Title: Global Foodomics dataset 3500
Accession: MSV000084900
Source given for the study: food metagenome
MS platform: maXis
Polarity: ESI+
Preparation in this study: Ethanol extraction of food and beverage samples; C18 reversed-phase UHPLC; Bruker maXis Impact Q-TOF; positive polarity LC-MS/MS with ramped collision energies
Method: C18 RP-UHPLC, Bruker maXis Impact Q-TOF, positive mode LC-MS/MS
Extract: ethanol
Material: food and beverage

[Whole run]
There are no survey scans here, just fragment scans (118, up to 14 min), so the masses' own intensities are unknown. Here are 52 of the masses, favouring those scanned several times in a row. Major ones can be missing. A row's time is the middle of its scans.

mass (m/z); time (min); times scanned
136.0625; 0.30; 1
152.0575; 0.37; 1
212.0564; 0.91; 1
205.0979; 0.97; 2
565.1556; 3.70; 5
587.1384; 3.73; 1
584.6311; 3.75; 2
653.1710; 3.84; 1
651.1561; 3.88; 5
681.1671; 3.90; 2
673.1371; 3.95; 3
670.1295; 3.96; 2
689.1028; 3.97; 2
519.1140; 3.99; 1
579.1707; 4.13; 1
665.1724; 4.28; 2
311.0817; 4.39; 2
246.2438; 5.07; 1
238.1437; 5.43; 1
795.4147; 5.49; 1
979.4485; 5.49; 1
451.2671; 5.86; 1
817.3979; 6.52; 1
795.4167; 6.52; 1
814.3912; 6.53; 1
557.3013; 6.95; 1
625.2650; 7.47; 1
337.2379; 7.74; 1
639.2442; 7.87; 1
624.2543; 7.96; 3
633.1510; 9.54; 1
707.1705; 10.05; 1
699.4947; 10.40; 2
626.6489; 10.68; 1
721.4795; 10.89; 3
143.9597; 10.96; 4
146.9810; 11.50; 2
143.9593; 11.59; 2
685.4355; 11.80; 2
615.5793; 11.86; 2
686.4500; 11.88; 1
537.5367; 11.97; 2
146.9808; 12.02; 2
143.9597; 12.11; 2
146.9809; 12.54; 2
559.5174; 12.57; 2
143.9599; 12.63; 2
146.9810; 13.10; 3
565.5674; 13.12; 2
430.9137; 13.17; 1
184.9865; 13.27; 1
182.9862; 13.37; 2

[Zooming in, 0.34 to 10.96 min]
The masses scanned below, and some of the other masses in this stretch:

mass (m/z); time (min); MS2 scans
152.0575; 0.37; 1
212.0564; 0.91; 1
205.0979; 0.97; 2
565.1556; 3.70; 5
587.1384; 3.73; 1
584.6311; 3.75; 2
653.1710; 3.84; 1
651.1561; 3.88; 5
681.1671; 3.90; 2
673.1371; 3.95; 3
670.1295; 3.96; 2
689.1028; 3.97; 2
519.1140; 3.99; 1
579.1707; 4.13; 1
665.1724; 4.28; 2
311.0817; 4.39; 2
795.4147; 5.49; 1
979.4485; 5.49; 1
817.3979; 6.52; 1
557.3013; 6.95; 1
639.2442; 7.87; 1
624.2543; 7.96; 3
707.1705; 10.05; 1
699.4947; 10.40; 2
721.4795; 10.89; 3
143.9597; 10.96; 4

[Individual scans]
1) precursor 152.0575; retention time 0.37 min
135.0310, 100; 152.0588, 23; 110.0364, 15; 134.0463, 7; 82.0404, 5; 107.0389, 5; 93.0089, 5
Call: The ion is C5H6N5O+. (p = 1.00).
Peak assignments:
135.0310 = C5H3N4O+ loss of NH3
134.0463 = C5H4N5+ loss of H2O
93.0089 = C4HN2O+ loss of CH5N3
82.0404 = C3H4N3+ loss of C2H2N2O

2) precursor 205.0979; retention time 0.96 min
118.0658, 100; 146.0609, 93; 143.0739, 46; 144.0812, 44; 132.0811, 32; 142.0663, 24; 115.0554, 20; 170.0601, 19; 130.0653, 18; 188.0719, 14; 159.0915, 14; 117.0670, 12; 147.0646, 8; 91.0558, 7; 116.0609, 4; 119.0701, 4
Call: Tryptophan, C11H12N2O2, [M+H]+, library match (level 2). SMILES NC(Cc1c[nH]c2ccccc12)C(=O)O Stereochemistry is not determined. Class: Organoheterocyclic compounds / Indoles and derivatives.
Peak assignments:
170.0601 = C11H8NO+ loss of H2O + NH3
159.0915 = C10H11N2+ tryptophan immonium
146.0609 = C9H8NO+ loss of C2H5NO
144.0812 = C10H10N+ loss of CH3NO2
132.0811 = C9H10N+ (piece *Cc1c[nH]c2ccccc12)
130.0653 = C9H8N+ indolylmethyl (quinolinium)
118.0658 = C8H8N+ (piece *c1c[nH]c2ccccc12)

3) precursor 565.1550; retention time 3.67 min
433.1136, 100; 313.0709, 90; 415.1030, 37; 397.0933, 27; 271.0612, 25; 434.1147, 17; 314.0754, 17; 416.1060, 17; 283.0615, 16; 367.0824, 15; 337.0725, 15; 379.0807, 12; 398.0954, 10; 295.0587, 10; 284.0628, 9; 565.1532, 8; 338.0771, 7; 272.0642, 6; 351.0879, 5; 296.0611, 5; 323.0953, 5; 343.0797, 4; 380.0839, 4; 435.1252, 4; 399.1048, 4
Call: The ion is C26H29O14+. (p = 1.00). Likely class: Flavonoids.
Peak assignments:
565.1532 = C26H29O14+ precursor
433.1136 = C21H21O10+
415.1030 = C21H19O9+
397.0933 = C21H17O8+
367.0824 = C20H15O7+
351.0879 = C20H15O6+
343.0797 = C18H15O7+
337.0725 = C19H13O6+
323.0953 = C12H19O10+
313.0709 = C17H13O6+
295.0587 = C17H11O5+
283.0615 = C16H11O5+
271.0612 = C15H11O5+

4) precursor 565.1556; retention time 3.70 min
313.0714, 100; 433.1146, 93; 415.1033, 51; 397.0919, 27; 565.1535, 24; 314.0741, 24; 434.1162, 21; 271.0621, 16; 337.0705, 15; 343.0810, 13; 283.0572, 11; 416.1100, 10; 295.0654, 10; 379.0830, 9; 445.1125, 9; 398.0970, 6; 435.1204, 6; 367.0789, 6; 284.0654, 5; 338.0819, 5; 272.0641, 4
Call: The ion is C26H29O14+. (p = 1.00).
Peak assignments:
565.1535 = C26H29O14+ precursor
445.1125 = C22H21O10+
433.1146 = C21H21O10+
415.1033 = C21H19O9+
397.0919 = C21H17O8+
367.0789 = C20H15O7+
343.0810 = C18H15O7+
337.0705 = C19H13O6+
313.0714 = C17H13O6+
295.0654 = C10H15O10+

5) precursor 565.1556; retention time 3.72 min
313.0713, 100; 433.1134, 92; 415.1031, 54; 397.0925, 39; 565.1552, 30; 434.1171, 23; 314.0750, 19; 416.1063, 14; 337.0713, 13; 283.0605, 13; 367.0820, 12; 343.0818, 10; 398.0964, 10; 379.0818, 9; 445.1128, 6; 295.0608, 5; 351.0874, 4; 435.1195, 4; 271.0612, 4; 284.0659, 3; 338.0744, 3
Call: The ion is C26H29O14+. (p = 1.00). Likely class: Flavonoids.
Peak assignments:
565.1552 = C26H29O14+ precursor
445.1128 = C22H21O10+
433.1134 = C21H21O10+
415.1031 = C21H19O9+
397.0925 = C21H17O8+
367.0820 = C20H15O7+
343.0818 = C18H15O7+
337.0713 = C19H13O6+
313.0713 = C17H13O6+
295.0608 = C17H11O5+
283.0605 = C16H11O5+

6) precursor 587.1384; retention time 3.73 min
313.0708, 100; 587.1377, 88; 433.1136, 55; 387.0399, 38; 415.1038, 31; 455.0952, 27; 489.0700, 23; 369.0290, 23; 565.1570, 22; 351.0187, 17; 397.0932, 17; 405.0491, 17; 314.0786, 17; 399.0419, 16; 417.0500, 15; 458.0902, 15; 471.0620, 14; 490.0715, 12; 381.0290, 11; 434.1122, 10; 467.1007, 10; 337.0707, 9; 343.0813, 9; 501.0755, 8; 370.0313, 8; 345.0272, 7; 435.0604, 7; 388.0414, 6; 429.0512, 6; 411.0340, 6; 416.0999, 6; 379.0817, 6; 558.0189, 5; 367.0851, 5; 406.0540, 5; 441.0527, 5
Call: [M+Na]+ of C26H28O14; a weak lead is O=c1cc(-c2ccc(O)cc2)oc2c(C3OC(CO)C(O)C(O)C3OC3OC(CO)C(O)C3O)c(O)cc(O)c12 or something close to it. Another ion of the same compound would help confirm this. (p = 0.52).
Peak assignments:
587.1377 = C26H28NaO14+ precursor
455.0952 = C21H20NaO10+
433.1136 = C21H21O10+
411.0340 = C18H12NaO10+
379.0817 = C21H15O7+
343.0813 = C18H15O7+
337.0707 = C19H13O6+
314.0786 = C17H14O6+•
313.0708 = C17H13O6+

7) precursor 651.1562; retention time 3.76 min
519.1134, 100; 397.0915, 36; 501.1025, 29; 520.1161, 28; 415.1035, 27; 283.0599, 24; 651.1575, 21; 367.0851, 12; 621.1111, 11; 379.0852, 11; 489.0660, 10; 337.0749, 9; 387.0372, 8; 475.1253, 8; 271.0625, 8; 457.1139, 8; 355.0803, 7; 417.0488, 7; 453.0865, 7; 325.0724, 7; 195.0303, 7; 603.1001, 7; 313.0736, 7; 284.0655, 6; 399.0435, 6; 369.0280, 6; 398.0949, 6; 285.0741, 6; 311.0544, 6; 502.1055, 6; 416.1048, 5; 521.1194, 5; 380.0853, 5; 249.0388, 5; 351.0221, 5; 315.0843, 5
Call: C29H31O17+; most likely C29H30O17 as [M+H]+. No structure assigned. (p = 0.92).
Peak assignments:
651.1575 = C29H31O17+ precursor
621.1111 = C27H25O17+ loss of C2H6
603.1001 = C27H23O16+
519.1134 = C24H23O13+
501.1025 = C24H21O12+
489.0660 = C22H17O13+
475.1253 = C23H23O11+
457.1139 = C23H21O10+
453.0865 = C16H21O15+
417.0488 = C12H17O16+
415.1035 = C21H19O9+
397.0915 = C21H17O8+
379.0852 = C14H19O12+
369.0280 = C11H13O14+
367.0851 = C13H19O12+
355.0803 = C19H15O7+
337.0749 = C12H17O11+
325.0724 = C18H13O6+
315.0843 = C17H15O6+
311.0544 = C17H11O6+
285.0741 = C16H13O5+
283.0599 = C16H11O5+
249.0388 = C12H9O6+

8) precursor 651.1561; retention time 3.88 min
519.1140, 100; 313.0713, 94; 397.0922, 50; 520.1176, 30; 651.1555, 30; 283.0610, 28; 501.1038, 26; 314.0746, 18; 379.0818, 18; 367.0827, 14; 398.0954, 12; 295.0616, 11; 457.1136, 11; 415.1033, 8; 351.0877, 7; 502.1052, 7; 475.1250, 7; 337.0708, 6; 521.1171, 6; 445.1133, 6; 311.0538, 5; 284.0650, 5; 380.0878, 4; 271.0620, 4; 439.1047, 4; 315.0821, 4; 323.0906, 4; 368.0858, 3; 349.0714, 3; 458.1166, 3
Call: The ion is C29H31O17+. (p = 1.00).
Peak assignments:
651.1555 = C29H31O17+ precursor
519.1140 = C24H23O13+
501.1038 = C24H21O12+
475.1250 = C23H23O11+
457.1136 = C23H21O10+
445.1133 = C22H21O10+
415.1033 = C21H19O9+
397.0922 = C21H17O8+
379.0818 = C21H15O7+
367.0827 = C20H15O7+
351.0877 = C20H15O6+
337.0708 = C19H13O6+
313.0713 = C17H13O6+
311.0538 = C17H11O6+
295.0616 = C17H11O5+
283.0610 = C16H11O5+

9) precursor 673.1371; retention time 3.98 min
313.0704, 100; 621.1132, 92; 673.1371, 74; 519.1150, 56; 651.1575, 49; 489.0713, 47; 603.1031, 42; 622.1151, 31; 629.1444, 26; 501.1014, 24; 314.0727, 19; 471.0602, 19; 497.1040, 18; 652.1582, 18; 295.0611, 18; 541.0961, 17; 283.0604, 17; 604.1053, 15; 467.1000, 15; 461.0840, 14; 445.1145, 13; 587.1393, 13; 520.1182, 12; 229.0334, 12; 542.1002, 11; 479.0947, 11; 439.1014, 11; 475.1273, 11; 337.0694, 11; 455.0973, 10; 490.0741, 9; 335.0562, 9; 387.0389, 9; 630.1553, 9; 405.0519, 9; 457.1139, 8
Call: This mass peaks at the same time as that of scan 7, and together they fit one molecule, C29H30O17, as [M+H]+ there and [M+Na]+ here. [M+Na]+ of C29H30O17; a weak lead is Vitexin 6''-O-malonyl 2''-O-xyloside, O=C(O)CC(=O)OCC1OC(c2c(O)cc(O)c3c(=O)cc(-c4ccc(O)cc4)oc23)C(OC2OCC(O)C(O)C2O)C(O)C1O or something close to it. (p = 0.57).
Peak assignments:
673.1371 = C29H30NaO17+ precursor
629.1444 = C28H30NaO15+ loss of CO2
542.1002 = C24H23NaO13+•
541.0961 = C24H22NaO13+
519.1150 = C24H23O13+
497.1040 = C23H22NaO11+
461.0840 = C23H18NaO9+
405.0519 = C11H17O16+
335.0562 = C19H11O6+
313.0704 = C17H13O6+
295.0611 = C17H11O5+
283.0604 = C16H11O5+
229.0334 = C9H9O7+

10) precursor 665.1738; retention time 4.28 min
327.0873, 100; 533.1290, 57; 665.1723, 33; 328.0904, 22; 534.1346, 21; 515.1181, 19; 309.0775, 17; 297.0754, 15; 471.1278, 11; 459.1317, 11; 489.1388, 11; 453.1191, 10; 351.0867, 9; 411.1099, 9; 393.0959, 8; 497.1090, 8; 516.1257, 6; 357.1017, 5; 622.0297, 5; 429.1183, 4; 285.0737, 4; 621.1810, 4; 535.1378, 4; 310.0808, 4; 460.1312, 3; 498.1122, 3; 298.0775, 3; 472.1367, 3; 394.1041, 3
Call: C30H33O17+; most likely C30H32O17 as [M+H]+. No structure assigned. (p = 0.97).
Peak assignments:
665.1723 = C30H33O17+ precursor
621.1810 = C29H33O15+ loss of CO2
533.1290 = C25H25O13+
515.1181 = C25H23O12+
497.1090 = C25H21O11+
489.1388 = C24H25O11+
471.1278 = C24H23O10+
453.1191 = C24H21O9+
429.1183 = C22H21O9+
393.0959 = C22H17O7+
357.1017 = C12H21O12+
351.0867 = C20H15O6+
327.0873 = C18H15O6+
297.0754 = C17H13O5+

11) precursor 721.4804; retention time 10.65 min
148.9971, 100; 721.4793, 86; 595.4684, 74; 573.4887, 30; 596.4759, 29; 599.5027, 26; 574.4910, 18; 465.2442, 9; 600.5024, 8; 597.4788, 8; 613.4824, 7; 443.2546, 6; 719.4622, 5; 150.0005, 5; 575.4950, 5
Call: C39H71NaO8P+; most likely C39H71O8P as [M+Na]+. No structure assigned. (p = 0.98). Likely class: Glycerophospholipids.
Peak assignments:
721.4793 = C39H71NaO8P+ precursor
599.5027 = C37H68NaO4+
573.4887 = C37H65O4+
148.9971 = C2H7NaO4P+

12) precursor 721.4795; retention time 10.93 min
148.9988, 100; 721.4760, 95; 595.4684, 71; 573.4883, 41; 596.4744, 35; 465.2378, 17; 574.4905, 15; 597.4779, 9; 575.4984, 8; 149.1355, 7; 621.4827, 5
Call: C39H71NaO8P+; most likely C39H71O8P as [M+Na]+. No structure assigned. (p = 0.97). Likely class: Glycerophospholipids.
Peak assignments:
721.4760 = C39H71NaO8P+ precursor
465.2378 = C23H39NaO6P+

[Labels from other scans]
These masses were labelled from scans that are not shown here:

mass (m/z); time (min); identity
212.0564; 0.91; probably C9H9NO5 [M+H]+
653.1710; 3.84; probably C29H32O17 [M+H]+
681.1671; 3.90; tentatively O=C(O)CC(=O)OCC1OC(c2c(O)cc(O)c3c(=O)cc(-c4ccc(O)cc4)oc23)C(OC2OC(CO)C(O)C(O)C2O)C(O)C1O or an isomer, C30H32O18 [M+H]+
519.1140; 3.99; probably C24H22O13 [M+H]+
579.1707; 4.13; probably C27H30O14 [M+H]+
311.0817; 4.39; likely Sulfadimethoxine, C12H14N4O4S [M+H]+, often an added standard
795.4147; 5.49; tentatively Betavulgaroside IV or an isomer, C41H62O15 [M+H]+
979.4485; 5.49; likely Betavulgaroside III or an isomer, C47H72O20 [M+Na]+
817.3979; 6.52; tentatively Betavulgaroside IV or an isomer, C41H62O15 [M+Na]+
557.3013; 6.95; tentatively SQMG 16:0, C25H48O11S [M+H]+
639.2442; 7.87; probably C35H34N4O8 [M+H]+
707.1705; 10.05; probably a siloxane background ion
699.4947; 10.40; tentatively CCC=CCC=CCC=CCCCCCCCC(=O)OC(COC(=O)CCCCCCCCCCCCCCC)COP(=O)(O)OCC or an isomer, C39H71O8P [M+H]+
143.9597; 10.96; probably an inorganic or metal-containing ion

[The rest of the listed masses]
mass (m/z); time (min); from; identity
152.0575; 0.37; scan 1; C5H6N5O+
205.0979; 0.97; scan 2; putatively Tryptophan, C11H12N2O2 [M+H]+
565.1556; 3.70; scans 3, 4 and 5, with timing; probably [M+H]+ of the molecule that gives 587.1384 (C26H28O14)
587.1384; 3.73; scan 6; tentatively O=c1cc(-c2ccc(O)cc2)oc2c(C3OC(CO)C(O)C(O)C3OC3OC(CO)C(O)C3O)c(O)cc(O)c12 or an isomer, C26H28O14 [M+Na]+
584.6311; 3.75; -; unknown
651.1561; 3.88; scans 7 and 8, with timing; probably [M+H]+ of the molecule that gives 673.1371 (tentatively Vitexin 6''-O-malonyl 2''-O-xyloside or an isomer)
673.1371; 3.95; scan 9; tentatively Vitexin 6''-O-malonyl 2''-O-xyloside or an isomer, C29H30O17 [M+Na]+
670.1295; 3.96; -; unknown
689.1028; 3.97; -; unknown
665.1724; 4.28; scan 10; probably C30H32O17 [M+H]+
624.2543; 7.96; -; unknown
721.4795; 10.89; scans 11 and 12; probably C39H71O8P [M+Na]+

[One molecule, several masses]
- At 3.73 min, 2 masses probably come from one molecule, tentatively O=c1cc(-c2ccc(O)cc2)oc2c(C3OC(CO)C(O)C(O)C3OC3OC(CO)C(O)C3O)c(O)cc(O)c12 or an isomer (C26H28O14): 587.1384 [M+Na]+ and 565.1556 [M+H]+.
- At 3.95 min, 2 masses probably come from one molecule, tentatively Vitexin 6''-O-malonyl 2''-O-xyloside or an isomer (C29H30O17): 673.1371 [M+Na]+ and 651.1561 [M+H]+.